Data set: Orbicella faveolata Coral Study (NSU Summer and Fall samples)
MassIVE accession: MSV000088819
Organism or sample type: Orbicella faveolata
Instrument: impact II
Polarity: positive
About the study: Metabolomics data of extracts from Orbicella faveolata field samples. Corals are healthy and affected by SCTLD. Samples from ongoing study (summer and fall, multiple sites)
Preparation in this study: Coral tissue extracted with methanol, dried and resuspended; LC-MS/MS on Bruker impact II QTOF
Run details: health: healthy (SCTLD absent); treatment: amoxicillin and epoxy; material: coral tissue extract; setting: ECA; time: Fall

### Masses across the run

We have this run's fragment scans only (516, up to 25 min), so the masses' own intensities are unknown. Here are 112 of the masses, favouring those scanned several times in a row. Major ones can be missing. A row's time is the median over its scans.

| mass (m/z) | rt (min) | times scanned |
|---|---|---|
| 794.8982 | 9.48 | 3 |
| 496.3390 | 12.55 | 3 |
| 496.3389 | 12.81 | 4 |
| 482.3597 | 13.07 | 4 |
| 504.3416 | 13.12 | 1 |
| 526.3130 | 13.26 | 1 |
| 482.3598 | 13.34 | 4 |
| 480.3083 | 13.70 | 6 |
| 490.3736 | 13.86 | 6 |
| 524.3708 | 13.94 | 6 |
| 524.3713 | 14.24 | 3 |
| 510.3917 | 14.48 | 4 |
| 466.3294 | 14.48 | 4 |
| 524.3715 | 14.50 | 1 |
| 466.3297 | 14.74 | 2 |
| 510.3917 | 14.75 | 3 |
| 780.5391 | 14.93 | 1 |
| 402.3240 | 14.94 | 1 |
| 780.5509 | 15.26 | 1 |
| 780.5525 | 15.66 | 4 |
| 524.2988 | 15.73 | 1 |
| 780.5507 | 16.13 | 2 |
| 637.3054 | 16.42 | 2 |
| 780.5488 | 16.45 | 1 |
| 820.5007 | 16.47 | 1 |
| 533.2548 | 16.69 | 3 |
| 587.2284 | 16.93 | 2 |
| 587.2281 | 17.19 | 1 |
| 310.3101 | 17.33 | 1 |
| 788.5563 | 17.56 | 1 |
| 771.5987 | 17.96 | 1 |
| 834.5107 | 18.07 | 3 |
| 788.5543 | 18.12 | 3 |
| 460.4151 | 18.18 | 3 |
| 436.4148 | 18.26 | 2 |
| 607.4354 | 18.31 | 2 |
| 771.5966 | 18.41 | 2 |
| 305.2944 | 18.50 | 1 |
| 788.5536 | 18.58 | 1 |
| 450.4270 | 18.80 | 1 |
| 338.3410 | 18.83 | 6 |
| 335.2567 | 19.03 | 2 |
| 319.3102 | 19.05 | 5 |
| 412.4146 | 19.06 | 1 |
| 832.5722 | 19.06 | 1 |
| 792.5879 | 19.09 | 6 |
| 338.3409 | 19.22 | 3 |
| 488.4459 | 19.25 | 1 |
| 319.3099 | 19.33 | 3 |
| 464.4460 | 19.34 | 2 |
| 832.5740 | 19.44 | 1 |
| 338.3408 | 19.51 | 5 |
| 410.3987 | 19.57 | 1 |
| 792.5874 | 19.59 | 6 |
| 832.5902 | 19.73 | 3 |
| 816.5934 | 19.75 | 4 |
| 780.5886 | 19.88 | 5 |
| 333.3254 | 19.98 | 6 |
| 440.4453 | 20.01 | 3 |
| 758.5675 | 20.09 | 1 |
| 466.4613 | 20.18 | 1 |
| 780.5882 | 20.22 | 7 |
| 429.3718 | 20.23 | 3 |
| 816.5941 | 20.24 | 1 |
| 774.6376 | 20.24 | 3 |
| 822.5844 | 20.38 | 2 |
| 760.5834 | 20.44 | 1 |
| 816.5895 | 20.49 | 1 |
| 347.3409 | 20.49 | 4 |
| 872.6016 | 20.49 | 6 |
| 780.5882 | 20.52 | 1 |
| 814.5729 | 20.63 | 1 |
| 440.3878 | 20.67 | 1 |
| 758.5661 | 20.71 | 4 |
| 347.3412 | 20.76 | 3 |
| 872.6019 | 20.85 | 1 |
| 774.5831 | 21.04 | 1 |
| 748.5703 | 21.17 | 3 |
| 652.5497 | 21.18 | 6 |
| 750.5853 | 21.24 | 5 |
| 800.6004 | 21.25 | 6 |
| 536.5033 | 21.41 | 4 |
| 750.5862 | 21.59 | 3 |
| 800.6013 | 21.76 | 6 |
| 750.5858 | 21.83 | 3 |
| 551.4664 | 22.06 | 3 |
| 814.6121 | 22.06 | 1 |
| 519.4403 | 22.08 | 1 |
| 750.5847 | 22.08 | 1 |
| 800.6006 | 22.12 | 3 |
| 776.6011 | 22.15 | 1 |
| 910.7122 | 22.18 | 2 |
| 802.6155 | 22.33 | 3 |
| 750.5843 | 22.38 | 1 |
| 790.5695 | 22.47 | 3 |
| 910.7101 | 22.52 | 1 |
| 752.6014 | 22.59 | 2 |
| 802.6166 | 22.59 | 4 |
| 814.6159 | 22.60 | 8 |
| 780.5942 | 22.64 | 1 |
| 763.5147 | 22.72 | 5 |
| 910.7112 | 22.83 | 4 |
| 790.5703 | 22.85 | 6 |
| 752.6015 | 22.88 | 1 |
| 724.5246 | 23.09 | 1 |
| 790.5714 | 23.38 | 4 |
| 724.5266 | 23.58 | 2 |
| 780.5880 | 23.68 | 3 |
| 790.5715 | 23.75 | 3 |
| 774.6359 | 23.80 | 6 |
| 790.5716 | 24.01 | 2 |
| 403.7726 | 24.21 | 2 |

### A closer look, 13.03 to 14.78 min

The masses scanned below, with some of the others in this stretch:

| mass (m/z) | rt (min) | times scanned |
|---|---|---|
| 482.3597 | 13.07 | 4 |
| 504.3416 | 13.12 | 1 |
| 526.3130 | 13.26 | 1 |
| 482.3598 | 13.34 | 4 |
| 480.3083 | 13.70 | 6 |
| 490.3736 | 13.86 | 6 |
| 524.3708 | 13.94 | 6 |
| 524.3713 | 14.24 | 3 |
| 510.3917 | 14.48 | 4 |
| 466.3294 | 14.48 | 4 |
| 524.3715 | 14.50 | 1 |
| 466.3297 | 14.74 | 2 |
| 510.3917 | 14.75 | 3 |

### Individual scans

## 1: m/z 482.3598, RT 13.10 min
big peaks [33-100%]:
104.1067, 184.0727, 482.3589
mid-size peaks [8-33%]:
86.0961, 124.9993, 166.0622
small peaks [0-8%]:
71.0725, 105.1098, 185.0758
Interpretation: [M+H]+ of LPC O-16:0, C24H52NO6P; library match, given at the level the spectrum supports.
Peak assignments:
- m/z 86.0961 C5H12N+
- m/z 104.1067 C5H14NO+
- m/z 124.9993 C2H6O4P+
- m/z 166.0622 C5H13NO3P+
- m/z 482.3589 C24H53NO6P+ precursor

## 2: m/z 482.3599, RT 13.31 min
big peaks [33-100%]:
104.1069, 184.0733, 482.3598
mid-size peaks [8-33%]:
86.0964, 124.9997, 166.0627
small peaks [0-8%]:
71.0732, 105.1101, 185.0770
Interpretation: LPC O-16:0, C24H52NO6P, [M+H]+ (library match).
Peak assignments:
- m/z 86.0964 C5H12N+
- m/z 104.1069 C5H14NO+
- m/z 124.9997 C2H6O4P+
- m/z 166.0627 C5H13NO3P+
- m/z 482.3598 C24H53NO6P+ precursor

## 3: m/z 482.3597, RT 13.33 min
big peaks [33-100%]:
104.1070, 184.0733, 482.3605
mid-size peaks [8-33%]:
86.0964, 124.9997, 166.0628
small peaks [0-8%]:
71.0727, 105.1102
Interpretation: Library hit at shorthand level: LPC O-16:0 | C24H52NO6P | [M+H]+. Belongs to ether lysophosphatidylcholine.
Peak assignments:
- m/z 86.0964 C5H12N+
- m/z 104.1070 C5H14NO+
- m/z 124.9997 C2H6O4P+
- m/z 166.0628 C5H13NO3P+
- m/z 482.3605 C24H53NO6P+ precursor

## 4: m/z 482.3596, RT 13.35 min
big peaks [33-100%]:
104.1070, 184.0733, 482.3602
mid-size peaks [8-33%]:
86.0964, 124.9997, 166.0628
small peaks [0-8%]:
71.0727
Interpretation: C24H52NO6P, seen as [M+H]+: LPC O-16:0. Belongs to ether lysophosphatidylcholine.
Peak assignments:
- m/z 86.0964 C5H12N+
- m/z 104.1070 C5H14NO+
- m/z 124.9997 C2H6O4P+
- m/z 166.0628 C5H13NO3P+
- m/z 482.3602 C24H53NO6P+ precursor

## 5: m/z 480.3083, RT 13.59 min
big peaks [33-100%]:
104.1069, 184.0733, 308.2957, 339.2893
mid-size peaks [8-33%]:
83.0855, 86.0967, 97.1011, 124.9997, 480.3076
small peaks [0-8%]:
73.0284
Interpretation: The ion is C23H47NO7P+. Likely class: Glycerophospholipids.
Peak assignments:
- m/z 73.0284 C3H5O2+
- m/z 83.0855 C6H11+
- m/z 86.0967 C5H12N+
- m/z 97.1011 C7H13+
- m/z 104.1069 C5H14NO+
- m/z 124.9997 C2H6O4P+
- m/z 308.2957 C20H38NO+
- m/z 339.2893 C21H39O3+
- m/z 480.3076 C23H47NO7P+ precursor

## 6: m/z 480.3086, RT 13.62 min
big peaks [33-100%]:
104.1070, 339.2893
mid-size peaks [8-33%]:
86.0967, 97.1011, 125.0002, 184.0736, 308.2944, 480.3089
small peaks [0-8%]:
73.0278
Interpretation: The ion is C23H47NO7P+.
Peak assignments:
- m/z 86.0967 C5H12N+
- m/z 97.1011 C7H13+
- m/z 104.1070 C5H14NO+
- m/z 125.0002 C2H6O4P+
- m/z 308.2944 C20H38NO+
- m/z 339.2893 C21H39O3+
- m/z 480.3089 C23H47NO7P+ precursor

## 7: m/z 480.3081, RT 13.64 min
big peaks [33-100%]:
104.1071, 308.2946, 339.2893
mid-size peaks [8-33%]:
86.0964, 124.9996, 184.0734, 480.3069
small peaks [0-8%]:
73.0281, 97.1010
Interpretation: The ion is C23H47NO7P+. Likely class: Glycerophospholipids.
Peak assignments:
- m/z 73.0281 C3H5O2+
- m/z 86.0964 C5H12N+
- m/z 97.1010 C7H13+
- m/z 104.1071 C5H14NO+
- m/z 124.9996 C2H6O4P+
- m/z 308.2946 C20H38NO+
- m/z 339.2893 C21H39O3+
- m/z 480.3069 C23H47NO7P+ precursor

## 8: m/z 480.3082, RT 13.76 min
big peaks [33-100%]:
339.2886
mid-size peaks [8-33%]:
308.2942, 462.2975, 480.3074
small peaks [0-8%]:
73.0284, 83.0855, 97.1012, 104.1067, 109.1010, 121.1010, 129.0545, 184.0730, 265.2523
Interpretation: lysophosphatidylethanolamine; LPE 18:1; C23H46NO7P; [M+H]+.
Peak assignments:
- m/z 83.0855 C6H11+
- m/z 97.1012 C7H13+
- m/z 129.0545 C6H9O3+
- m/z 308.2942 C20H38NO+
- m/z 339.2886 C21H39O3+
- m/z 462.2975 C23H45NO6P+ (loss of H2O)
- m/z 480.3074 C23H47NO7P+ precursor

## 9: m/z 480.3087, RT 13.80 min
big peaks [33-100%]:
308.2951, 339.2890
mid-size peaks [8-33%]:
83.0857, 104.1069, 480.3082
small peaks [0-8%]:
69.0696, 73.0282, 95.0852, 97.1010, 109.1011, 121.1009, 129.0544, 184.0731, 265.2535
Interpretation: lysophosphatidylethanolamine; LPE 18:1; C23H46NO7P; [M+H]+.
Peak assignments:
- m/z 69.0696 C5H9+
- m/z 73.0282 C3H5O2+
- m/z 83.0857 C6H11+
- m/z 95.0852 C7H11+
- m/z 97.1010 C7H13+
- m/z 129.0544 C6H9O3+
- m/z 308.2951 C20H38NO+
- m/z 339.2890 C21H39O3+
- m/z 480.3082 C23H47NO7P+ precursor

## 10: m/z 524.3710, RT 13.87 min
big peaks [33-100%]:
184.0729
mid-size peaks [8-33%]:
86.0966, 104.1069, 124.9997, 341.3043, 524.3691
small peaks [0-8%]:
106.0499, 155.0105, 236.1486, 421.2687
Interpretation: Level 3: LPC 18:0 | C26H54NO7P | [M+H]+.
Peak assignments:
- m/z 86.0966 C5H12N+
- m/z 104.1069 C5H14NO+
- m/z 124.9997 C2H6O4P+
- m/z 341.3043 C21H41O3+
- m/z 524.3691 C26H55NO7P+ precursor

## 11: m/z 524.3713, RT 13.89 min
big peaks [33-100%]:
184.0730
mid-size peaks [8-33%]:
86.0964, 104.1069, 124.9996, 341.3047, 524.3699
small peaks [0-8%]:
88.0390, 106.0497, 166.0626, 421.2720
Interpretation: LPC 18:0, C26H54NO7P, [M+H]+; lysophosphatidylcholine by its class-specific fragments.
Peak assignments:
- m/z 86.0964 C5H12N+
- m/z 104.1069 C5H14NO+
- m/z 124.9996 C2H6O4P+
- m/z 341.3047 C21H41O3+
- m/z 524.3699 C26H55NO7P+ precursor

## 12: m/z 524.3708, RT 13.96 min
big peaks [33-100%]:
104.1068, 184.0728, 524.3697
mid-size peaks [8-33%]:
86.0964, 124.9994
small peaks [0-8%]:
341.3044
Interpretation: Level 3: LPC 18:0 | C26H54NO7P | [M+H]+. The spectrum gives chain length, not branching or attachment site.
Peak assignments:
- m/z 86.0964 C5H12N+
- m/z 104.1068 C5H14NO+
- m/z 124.9994 C2H6O4P+
- m/z 341.3044 C21H41O3+
- m/z 524.3697 C26H55NO7P+ precursor

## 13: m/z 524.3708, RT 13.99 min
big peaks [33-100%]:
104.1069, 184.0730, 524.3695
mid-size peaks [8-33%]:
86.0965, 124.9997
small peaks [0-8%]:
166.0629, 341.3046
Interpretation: LPC 18:0, C26H54NO7P, [M+H]+; lysophosphatidylcholine by its class-specific fragments.
Peak assignments:
- m/z 86.0965 C5H12N+
- m/z 104.1069 C5H14NO+
- m/z 124.9997 C2H6O4P+
- m/z 341.3046 C21H41O3+
- m/z 524.3695 C26H55NO7P+ precursor

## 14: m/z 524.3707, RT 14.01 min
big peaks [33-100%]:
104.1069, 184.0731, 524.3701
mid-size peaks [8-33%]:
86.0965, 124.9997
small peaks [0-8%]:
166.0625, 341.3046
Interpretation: Fragments are those of a lysophosphatidylcholine. Mass fits LPC 18:0, C26H54NO7P, as [M+H]+.
Peak assignments:
- m/z 86.0965 C5H12N+
- m/z 104.1069 C5H14NO+
- m/z 124.9997 C2H6O4P+
- m/z 341.3046 C21H41O3+
- m/z 524.3701 C26H55NO7P+ precursor

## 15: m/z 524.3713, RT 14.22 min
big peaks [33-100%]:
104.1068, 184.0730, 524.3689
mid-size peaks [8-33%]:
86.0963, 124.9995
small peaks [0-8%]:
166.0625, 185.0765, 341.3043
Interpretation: Fragments are those of a lysophosphatidylcholine. Mass fits LPC 18:0, C26H54NO7P, as [M+H]+.
Peak assignments:
- m/z 86.0963 C5H12N+
- m/z 104.1068 C5H14NO+
- m/z 124.9995 C2H6O4P+
- m/z 524.3689 C26H55NO7P+ precursor

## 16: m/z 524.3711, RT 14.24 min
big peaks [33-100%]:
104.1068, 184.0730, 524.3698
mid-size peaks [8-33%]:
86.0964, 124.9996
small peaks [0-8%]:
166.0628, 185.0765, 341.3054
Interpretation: lysophosphatidylcholine; LPC 18:0; C26H54NO7P; [M+H]+.
Peak assignments:
- m/z 86.0964 C5H12N+
- m/z 104.1068 C5H14NO+
- m/z 124.9996 C2H6O4P+
- m/z 524.3698 C26H55NO7P+ precursor

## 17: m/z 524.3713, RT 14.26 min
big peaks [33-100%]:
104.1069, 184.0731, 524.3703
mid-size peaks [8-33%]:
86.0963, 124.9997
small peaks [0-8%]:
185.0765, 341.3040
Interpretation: lysophosphatidylcholine; LPC 18:0; C26H54NO7P; [M+H]+.
Peak assignments:
- m/z 86.0963 C5H12N+
- m/z 104.1069 C5H14NO+
- m/z 124.9997 C2H6O4P+
- m/z 524.3703 C26H55NO7P+ precursor

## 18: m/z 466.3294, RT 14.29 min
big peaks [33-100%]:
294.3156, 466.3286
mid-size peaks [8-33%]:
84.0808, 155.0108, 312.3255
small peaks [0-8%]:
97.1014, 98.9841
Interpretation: Ion C23H49NO6P+, likely [M+H]+ of C23H48NO6P; structure open. Likely class: Glycerophospholipids.
Possible structures for C23H48NO6P [M+H]+ (probability):
- 9% CCCCCCCCC=CCCCCCCCCNCCOP(=O)(O)OCC(O)CO (in silico)
- 91% something else
Peak assignments:
- m/z 84.0808 C5H10N+
- m/z 98.9841 H4O4P+
- m/z 155.0108 C3H8O5P+
- m/z 294.3156 C20H40N+
- m/z 312.3255 C20H42NO+
- m/z 466.3286 C23H49NO6P+ precursor

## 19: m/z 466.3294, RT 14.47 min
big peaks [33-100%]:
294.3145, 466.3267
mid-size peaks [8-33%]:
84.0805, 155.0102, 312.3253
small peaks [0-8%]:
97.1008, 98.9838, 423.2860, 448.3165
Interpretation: Ion C23H49NO6P+, likely [M+H]+ of C23H48NO6P; structure open. Likely class: Glycerophospholipids.
Peak assignments:
- m/z 84.0805 C5H10N+
- m/z 98.9838 H4O4P+
- m/z 155.0102 C3H8O5P+
- m/z 294.3145 C20H40N+
- m/z 312.3253 C20H42NO+
- m/z 423.2860 C21H44O6P+ (loss of C2H5N)
- m/z 448.3165 C23H47NO5P+ (loss of H2O)
- m/z 466.3267 C23H49NO6P+ precursor

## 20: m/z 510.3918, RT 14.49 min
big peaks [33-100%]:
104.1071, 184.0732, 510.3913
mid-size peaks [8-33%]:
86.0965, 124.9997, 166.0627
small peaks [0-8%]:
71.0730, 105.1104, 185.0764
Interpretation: [M+H]+ of LPC O-18:0, C26H56NO6P; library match, given at the level the spectrum supports. Belongs to ether lysophosphatidylcholine.
Peak assignments:
- m/z 86.0965 C5H12N+
- m/z 104.1071 C5H14NO+
- m/z 124.9997 C2H6O4P+
- m/z 166.0627 C5H13NO3P+
- m/z 510.3913 C26H57NO6P+ precursor

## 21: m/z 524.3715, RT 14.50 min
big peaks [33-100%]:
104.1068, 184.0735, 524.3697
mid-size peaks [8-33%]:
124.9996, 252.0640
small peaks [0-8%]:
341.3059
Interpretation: LPC 18:0, C26H54NO7P, [M+H]+; lysophosphatidylcholine by its class-specific fragments.
Peak assignments:
- m/z 104.1068 C5H14NO+
- m/z 124.9996 C2H6O4P+
- m/z 341.3059 C21H41O3+
- m/z 524.3697 C26H55NO7P+ precursor

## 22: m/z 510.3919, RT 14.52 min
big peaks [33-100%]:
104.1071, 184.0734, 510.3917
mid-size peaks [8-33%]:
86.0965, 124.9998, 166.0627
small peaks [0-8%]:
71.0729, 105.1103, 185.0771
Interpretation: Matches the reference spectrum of LPC O-18:0: C26H56NO6P, ion [M+H]+.
Peak assignments:
- m/z 86.0965 C5H12N+
- m/z 104.1071 C5H14NO+
- m/z 124.9998 C2H6O4P+
- m/z 166.0627 C5H13NO3P+
- m/z 510.3917 C26H57NO6P+ precursor

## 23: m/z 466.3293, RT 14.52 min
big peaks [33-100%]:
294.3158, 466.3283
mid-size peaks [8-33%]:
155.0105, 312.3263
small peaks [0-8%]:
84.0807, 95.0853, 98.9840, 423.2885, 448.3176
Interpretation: Ion C23H49NO6P+, likely [M+H]+ of C23H48NO6P; structure open. Likely class: Glycerophospholipids.
Peak assignments:
- m/z 84.0807 C5H10N+
- m/z 98.9840 H4O4P+
- m/z 155.0105 C3H8O5P+
- m/z 294.3158 C20H40N+
- m/z 312.3263 C20H42NO+
- m/z 448.3176 C23H47NO5P+ (loss of H2O)
- m/z 466.3283 C23H49NO6P+ precursor

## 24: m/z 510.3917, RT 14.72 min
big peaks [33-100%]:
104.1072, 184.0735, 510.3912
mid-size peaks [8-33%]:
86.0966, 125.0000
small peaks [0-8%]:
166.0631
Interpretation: [M+H]+ of LPC O-18:0, C26H56NO6P; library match, given at the level the spectrum supports.
Peak assignments:
- m/z 86.0966 C5H12N+
- m/z 104.1072 C5H14NO+
- m/z 125.0000 C2H6O4P+
- m/z 166.0631 C5H13NO3P+
- m/z 510.3912 C26H57NO6P+ precursor

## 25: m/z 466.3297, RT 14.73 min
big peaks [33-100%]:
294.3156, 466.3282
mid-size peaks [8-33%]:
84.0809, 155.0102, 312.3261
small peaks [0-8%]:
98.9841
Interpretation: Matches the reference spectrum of LPE O-18:1: C23H48NO6P, ion [M+H]+. Double-bond position and branching are not determined.
Peak assignments:
- m/z 84.0809 C5H10N+
- m/z 98.9841 H4O4P+
- m/z 155.0102 C3H8O5P+
- m/z 294.3156 C20H40N+
- m/z 312.3261 C20H42NO+
- m/z 466.3282 C23H49NO6P+ precursor

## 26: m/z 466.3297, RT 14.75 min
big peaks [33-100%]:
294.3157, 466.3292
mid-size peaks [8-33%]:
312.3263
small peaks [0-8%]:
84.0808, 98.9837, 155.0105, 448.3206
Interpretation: Ion C23H49NO6P+, likely [M+H]+ of C23H48NO6P; structure open. Likely class: Glycerophospholipids.
Peak assignments:
- m/z 84.0808 C5H10N+
- m/z 98.9837 H4O4P+
- m/z 155.0105 C3H8O5P+
- m/z 294.3157 C20H40N+
- m/z 312.3263 C20H42NO+
- m/z 448.3206 C23H47NO5P+ (loss of H2O)
- m/z 466.3292 C23H49NO6P+ precursor

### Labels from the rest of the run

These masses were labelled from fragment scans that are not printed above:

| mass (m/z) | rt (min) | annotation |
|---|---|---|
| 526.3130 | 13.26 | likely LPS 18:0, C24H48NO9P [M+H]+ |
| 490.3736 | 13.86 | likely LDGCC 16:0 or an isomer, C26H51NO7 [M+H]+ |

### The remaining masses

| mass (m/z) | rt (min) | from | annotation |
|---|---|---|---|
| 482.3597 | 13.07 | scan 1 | putatively LPC O-16:0, C24H52NO6P [M+H]+ |
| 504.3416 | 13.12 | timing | probably [M+Na]+ of the molecule that gives 482.3597 (putatively LPC O-16:0) |
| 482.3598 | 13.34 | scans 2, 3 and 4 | putatively LPC O-16:0, C24H52NO6P [M+H]+ |
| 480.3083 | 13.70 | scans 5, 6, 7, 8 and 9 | LPE 18:1, C23H46NO7P [M+H]+ |
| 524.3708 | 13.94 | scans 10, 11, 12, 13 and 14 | LPC 18:0, C26H54NO7P [M+H]+ |
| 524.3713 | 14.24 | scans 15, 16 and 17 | LPC 18:0, C26H54NO7P [M+H]+ |
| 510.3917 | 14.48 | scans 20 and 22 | putatively LPC O-18:0, C26H56NO6P [M+H]+ |
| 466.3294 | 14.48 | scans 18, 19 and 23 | probably C23H48NO6P [M+H]+ |
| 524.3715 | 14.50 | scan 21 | LPC 18:0, C26H54NO7P [M+H]+ |
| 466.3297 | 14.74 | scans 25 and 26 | putatively LPE O-18:1, C23H48NO6P [M+H]+ |
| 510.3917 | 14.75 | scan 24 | putatively LPC O-18:0, C26H56NO6P [M+H]+ |

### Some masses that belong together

- At 13.07 min, 2 masses probably come from one molecule, putatively LPC O-16:0 (C24H52NO6P): 482.3597 [M+H]+ and 504.3416 [M+Na]+.